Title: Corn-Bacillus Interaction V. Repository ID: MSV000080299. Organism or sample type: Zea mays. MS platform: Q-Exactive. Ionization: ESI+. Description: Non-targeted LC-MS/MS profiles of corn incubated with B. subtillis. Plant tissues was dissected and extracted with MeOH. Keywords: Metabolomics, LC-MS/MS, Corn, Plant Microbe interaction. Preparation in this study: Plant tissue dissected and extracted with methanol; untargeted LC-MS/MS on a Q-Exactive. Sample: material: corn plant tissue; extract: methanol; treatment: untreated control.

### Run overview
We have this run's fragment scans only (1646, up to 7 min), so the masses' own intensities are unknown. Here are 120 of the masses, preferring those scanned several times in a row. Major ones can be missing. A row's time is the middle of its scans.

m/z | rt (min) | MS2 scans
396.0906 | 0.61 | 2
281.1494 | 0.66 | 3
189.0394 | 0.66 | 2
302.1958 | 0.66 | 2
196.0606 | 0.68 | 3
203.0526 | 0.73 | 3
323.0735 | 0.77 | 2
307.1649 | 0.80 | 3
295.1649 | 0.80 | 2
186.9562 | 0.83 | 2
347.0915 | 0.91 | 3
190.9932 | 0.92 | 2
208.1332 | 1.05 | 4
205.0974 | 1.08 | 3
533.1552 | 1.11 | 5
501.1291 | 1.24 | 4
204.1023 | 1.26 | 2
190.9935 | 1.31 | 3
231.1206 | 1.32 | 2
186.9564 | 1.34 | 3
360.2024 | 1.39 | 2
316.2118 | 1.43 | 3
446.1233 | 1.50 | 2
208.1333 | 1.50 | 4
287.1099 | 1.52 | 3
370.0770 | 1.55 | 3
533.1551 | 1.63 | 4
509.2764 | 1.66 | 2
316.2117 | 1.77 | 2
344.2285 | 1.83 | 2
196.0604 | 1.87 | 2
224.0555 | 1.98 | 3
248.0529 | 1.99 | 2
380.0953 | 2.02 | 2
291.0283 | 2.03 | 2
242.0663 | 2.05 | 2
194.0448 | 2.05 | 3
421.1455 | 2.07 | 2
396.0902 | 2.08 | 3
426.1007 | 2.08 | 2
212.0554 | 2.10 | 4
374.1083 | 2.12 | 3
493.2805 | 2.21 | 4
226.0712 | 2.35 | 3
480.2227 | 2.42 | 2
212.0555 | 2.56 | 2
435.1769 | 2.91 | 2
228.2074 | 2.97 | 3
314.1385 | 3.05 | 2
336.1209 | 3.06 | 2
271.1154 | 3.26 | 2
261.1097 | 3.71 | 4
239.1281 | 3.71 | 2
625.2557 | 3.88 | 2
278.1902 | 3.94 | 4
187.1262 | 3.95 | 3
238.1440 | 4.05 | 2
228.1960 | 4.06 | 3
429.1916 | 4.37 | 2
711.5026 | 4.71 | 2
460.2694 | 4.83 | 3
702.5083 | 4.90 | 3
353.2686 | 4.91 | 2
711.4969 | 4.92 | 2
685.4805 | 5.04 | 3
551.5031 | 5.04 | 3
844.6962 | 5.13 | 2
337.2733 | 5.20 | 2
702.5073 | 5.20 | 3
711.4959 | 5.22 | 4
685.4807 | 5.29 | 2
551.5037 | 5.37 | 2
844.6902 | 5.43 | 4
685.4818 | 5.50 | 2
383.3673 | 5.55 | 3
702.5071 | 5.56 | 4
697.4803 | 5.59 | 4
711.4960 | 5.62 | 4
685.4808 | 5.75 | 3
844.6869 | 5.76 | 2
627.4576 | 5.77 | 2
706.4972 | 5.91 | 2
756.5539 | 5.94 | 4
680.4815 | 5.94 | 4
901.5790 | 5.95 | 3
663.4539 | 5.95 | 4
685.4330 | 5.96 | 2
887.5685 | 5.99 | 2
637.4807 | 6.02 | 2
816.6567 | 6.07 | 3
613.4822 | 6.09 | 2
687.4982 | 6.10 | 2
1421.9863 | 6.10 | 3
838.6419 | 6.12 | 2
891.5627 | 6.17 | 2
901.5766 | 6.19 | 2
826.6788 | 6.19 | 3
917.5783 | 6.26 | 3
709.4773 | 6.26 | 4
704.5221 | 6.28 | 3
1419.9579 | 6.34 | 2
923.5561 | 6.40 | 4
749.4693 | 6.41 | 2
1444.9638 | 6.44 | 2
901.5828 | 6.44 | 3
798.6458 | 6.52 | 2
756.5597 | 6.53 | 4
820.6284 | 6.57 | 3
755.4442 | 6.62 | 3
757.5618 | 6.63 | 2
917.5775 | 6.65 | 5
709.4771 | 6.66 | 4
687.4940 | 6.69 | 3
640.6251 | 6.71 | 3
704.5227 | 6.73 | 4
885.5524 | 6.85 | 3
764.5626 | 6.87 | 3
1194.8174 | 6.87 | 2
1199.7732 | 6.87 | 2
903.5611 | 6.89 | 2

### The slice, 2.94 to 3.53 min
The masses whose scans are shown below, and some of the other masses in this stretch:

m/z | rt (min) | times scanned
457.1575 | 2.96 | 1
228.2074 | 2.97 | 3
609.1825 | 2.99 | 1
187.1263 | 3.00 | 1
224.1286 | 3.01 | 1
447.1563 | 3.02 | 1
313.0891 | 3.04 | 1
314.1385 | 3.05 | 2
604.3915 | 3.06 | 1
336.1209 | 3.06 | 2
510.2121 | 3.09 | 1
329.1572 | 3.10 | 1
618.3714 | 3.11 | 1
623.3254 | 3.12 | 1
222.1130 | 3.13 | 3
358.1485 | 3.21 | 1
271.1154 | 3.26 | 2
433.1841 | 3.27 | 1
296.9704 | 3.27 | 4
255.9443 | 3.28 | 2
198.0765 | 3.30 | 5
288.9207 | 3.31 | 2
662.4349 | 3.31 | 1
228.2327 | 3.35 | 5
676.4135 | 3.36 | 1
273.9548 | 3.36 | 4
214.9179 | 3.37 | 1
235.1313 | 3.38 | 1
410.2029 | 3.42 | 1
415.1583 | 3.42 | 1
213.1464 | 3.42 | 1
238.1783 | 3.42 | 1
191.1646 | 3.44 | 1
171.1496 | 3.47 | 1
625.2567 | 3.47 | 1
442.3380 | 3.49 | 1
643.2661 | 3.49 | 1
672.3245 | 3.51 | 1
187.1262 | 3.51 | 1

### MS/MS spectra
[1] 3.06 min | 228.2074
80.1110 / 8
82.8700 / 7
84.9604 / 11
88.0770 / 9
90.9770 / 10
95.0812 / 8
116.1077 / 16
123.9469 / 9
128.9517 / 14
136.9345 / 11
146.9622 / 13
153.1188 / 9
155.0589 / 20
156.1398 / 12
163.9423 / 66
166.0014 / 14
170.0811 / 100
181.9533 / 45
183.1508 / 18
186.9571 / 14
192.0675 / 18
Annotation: Ion formula probably C12H26N3O+. This scan alone may not settle the call.

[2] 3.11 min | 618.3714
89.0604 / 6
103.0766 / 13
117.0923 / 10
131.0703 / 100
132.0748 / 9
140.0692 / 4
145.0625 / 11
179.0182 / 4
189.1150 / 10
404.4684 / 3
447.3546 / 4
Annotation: Ion formula probably C27H56NO14+.
Peak assignments: 189.1150 = C12H15NO+•; 131.0703 = C6H11O3+; 89.0604 = C4H9O2+

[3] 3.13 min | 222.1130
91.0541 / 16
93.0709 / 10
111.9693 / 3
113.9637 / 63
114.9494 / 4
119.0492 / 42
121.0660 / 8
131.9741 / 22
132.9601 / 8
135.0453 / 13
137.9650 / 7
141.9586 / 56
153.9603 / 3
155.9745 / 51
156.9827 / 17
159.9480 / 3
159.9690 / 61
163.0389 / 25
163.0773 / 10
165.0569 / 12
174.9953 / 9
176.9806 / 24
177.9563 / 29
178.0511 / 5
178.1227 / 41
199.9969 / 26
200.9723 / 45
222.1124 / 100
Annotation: Ion formula C12H16NO3+; adduct and structure open. This scan alone may not settle the call. Much of the strong signal is not assigned to this ion.

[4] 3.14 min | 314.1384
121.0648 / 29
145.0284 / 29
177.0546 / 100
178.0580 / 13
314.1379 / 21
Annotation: C18H19NO4, seen as [M+H]+. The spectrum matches feruloyltyramine, COc1cc(C=CC(O)=NCCc2ccc(O)cc2)ccc1O (MSI level 2). A positional isomer or stereoisomer could give the same spectrum. Belongs to Benzenoids > Phenols.
Peak assignments: 314.1379 = C18H20NO4+ precursor; 177.0546 = C10H9O3+; 145.0284 = C9H5O2+; 121.0648 = C8H9O+ (*CCc1ccc(O)cc1)

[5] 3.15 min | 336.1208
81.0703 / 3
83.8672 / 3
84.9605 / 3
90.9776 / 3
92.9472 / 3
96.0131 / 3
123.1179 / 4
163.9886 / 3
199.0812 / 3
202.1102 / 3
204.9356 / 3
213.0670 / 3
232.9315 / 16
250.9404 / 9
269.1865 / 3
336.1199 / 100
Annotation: Elutes with scan 4, and the two masses fit one molecule, C18H19NO4, as [M+H]+ there and [M+Na]+ here. That would make the ion C18H19NNaO4+.

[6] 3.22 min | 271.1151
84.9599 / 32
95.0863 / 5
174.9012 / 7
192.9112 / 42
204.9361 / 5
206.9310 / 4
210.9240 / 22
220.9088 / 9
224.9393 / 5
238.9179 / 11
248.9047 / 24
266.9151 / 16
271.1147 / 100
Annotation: Reads as inorganic or metal-containing ion.

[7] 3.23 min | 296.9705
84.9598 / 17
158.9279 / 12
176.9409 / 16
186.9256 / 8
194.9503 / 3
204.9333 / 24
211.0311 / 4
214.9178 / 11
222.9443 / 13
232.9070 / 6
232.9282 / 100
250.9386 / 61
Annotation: Reads as inorganic or metal-containing ion.

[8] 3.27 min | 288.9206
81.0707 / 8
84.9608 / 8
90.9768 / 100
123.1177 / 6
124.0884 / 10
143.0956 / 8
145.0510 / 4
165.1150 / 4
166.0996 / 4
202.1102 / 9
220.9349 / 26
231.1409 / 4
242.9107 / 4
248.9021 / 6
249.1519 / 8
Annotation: Reads as inorganic or metal-containing ion.

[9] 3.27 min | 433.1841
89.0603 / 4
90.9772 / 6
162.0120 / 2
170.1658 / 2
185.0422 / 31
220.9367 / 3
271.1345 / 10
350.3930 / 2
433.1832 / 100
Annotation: Likely formula C21H30O8 ([M+Na]+, ion C21H30NaO8+). This ion alone may not settle the call.
Peak assignments: 433.1832 = C21H30NaO8+ precursor; 185.0422 = C6H10NaO5+; 89.0603 = C4H9O2+

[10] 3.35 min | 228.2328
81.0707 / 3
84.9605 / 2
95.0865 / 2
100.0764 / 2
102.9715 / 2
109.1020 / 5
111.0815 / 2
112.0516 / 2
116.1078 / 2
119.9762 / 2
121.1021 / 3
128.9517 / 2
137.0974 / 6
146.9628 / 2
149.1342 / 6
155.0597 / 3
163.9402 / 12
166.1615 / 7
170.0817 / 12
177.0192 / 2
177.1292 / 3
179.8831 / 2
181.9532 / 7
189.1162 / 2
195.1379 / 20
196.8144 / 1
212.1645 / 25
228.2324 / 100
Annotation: Ion formula probably C14H30NO+. This scan alone may not settle the call.

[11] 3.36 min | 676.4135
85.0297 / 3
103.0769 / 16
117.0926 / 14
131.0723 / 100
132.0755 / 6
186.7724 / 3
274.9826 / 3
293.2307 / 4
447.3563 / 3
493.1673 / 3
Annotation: Ion formula probably C30H62NO15+.

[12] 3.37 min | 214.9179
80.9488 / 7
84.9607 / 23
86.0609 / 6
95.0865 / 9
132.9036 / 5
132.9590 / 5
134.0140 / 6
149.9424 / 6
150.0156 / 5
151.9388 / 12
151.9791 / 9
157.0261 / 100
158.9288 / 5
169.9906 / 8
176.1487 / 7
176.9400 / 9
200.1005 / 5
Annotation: Reads as inorganic or metal-containing ion.

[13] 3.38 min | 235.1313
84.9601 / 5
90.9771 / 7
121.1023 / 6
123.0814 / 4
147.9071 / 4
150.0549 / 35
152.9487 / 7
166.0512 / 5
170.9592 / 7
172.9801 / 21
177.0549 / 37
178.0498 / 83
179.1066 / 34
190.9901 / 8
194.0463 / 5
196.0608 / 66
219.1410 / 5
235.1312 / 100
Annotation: Ion formula probably C12H20NaO3+. This ion alone may not settle the call. Much of the strong signal is not assigned to this ion.

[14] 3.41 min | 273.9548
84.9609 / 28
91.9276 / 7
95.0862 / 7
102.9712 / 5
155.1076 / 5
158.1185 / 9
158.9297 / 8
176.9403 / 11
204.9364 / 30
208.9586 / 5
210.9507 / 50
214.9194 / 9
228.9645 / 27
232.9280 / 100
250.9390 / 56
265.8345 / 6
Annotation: Reads as inorganic or metal-containing ion.

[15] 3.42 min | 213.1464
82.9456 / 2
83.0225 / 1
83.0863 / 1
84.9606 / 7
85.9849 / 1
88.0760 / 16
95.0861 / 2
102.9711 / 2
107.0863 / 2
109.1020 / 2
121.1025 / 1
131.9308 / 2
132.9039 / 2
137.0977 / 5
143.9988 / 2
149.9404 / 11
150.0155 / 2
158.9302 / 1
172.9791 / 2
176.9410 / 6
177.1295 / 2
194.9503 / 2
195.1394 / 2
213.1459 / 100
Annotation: No confident formula. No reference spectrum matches.

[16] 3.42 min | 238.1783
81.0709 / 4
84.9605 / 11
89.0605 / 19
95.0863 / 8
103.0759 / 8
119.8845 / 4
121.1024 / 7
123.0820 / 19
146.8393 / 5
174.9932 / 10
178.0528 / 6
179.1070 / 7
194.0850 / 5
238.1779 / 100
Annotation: Small ions: 103.0759 C5H11O2+, 89.0605 C4H9O2+. No confident formula. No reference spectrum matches.

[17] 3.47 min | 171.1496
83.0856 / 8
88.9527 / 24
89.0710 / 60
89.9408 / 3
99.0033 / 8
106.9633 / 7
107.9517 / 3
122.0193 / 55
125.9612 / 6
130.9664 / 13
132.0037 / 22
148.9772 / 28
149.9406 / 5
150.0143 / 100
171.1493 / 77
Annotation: Ion formula probably C9H19N2O+. This spectrum alone may not be enough to confirm it. Much of the strong signal is not assigned to this ion.

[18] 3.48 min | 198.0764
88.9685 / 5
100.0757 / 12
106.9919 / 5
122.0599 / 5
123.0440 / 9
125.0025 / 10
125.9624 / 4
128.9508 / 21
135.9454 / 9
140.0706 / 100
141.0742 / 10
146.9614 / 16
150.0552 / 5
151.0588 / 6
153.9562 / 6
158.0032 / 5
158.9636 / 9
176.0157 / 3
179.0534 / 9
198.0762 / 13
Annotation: Ion formula probably C9H12NO4+. This spectrum alone may not be enough to confirm it.
Peak assignments: 198.0762 = C9H12NO4+ precursor; 150.0552 = C8H8NO2+; 140.0706 = C7H10NO2+; 123.0440 = C7H7O2+; 122.0599 = C7H8NO+; 100.0757 = C5H10NO+
Ranked candidates for C9H11NO4 [M+H]+: 2-hydroxy-N-(2-hydroxy-4-methoxyphenyl)acetamide, COc1ccc(NC(=O)CO)c(O)c1 12%; something else 88%

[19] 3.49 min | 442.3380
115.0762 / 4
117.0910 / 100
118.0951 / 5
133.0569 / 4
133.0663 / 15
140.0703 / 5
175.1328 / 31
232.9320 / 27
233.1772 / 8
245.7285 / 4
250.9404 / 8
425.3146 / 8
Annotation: Likely PPG (7), CC(O)COC(C)COC(C)COC(C)COC(C)COC(C)COC(C)CO (C21H44O8, [M+NH4]+).
Peak assignments: 175.1328 = C9H19O3+; 117.0910 = C6H13O2+; 115.0762 = C6H11O2+
Ranked candidates for C21H44O8 [M+NH4]+: PPG (7), CC(O)COC(C)COC(C)COC(C)COC(C)COC(C)COC(C)CO 72%; CC(O)COCC(C)OCC(C)OCC(C)OCC(C)OCC(C)OCC(C)O 4%; something else 24%

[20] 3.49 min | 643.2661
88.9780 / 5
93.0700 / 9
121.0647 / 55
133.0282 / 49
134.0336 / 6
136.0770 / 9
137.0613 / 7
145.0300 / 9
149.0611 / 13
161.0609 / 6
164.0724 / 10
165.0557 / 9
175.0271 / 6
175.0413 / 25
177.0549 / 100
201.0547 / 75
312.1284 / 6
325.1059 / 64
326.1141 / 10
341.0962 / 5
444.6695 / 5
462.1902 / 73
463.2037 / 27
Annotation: [M+H]+ of C36H38N2O9; best candidate, uncertain: Cannabisin E, COc1cc(C(O)C(Oc2ccc(C=CC(=O)NCCc3ccc(O)cc3)cc2OC)C(=O)NCCc2ccc(O)cc2)ccc1O.
Peak assignments: 463.2037 = C30H27N2O3+; 462.1902 = C27H28NO6+; 325.1059 = C19H17O5+; 312.1284 = C11H22NO9+; 201.0547 = C12H9O3+; 177.0549 = C10H9O3+; 133.0282 = C8H5O2+; 121.0647 = C8H9O+; 93.0700 = C7H9+
Ranked candidates for C36H38N2O9 [M+H]+: Cannabisin E, COc1cc(C(O)C(Oc2ccc(C=CC(=O)NCCc3ccc(O)cc3)cc2OC)C(=O)NCCc2ccc(O)cc2)ccc1O 60%; COc1cc(C=CC(=O)NCCc2ccc(O)cc2)cc(OC(C(=O)NCCc2ccc(O)cc2)C(O)c2ccc(O)c(OC)c2)c1 11%; something else 29%

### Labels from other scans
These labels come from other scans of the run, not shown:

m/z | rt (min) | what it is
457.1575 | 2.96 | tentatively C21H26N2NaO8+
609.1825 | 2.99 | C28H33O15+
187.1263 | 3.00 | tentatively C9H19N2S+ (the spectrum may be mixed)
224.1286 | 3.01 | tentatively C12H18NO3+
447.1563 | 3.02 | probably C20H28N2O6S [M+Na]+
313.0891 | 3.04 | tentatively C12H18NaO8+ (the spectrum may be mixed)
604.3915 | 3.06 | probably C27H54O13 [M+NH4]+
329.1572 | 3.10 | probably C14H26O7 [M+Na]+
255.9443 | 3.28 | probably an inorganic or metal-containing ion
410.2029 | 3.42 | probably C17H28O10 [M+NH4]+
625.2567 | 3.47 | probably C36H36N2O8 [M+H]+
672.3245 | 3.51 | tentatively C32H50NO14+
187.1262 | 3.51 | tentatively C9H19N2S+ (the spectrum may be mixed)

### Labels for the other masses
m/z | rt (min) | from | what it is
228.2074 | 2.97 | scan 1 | tentatively C12H26N3O+
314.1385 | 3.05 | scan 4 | putatively feruloyltyramine, C18H19NO4 [M+H]+
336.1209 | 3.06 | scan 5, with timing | probably [M+Na]+ of the molecule that gives 314.1385 (putatively feruloyltyramine)
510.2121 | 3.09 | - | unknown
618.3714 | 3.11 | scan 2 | tentatively C27H56NO14+
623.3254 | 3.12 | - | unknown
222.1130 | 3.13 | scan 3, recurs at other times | probably C12H16NO3+ (the spectrum may be mixed) (perhaps background, or a peak's tail)
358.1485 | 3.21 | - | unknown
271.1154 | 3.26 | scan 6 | probably an inorganic or metal-containing ion
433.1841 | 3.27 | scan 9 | probably C21H30O8 [M+Na]+
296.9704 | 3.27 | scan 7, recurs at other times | probably an inorganic or metal-containing ion (perhaps background, or a peak's tail)
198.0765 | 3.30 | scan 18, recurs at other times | tentatively C9H12NO4+ (perhaps background, or a peak's tail)
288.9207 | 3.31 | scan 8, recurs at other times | probably an inorganic or metal-containing ion (perhaps background, or a peak's tail)
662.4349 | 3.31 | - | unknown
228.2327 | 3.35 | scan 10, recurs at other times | tentatively C14H30NO+ (perhaps background, or a peak's tail)
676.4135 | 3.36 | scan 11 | tentatively C30H62NO15+
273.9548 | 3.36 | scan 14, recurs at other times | probably an inorganic or metal-containing ion (perhaps background, or a peak's tail)
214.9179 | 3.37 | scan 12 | probably an inorganic or metal-containing ion
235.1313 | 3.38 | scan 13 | tentatively C12H20NaO3+ (the spectrum may be mixed)
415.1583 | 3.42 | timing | probably [M+Na]+ of the molecule that gives 410.2029 (C17H28O10)
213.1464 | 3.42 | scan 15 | unknown
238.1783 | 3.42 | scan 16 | unknown
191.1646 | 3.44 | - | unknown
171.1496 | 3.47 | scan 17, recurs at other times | tentatively C9H19N2O+ (the spectrum may be mixed) (perhaps background, or a peak's tail)
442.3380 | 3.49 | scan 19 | likely PPG (7), C21H44O8 [M+NH4]+, usually a lab contaminant
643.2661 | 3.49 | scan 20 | tentatively Cannabisin E, C36H38N2O9 [M+H]+

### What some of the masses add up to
- At 3.05 min, 2 masses probably come from one molecule, putatively feruloyltyramine (C18H19NO4): 314.1385 [M+H]+ and 336.1209 [M+Na]+.
- At 3.42 min, 2 masses probably come from one molecule, C17H28O10: 410.2029 [M+NH4]+ and 415.1583 [M+Na]+.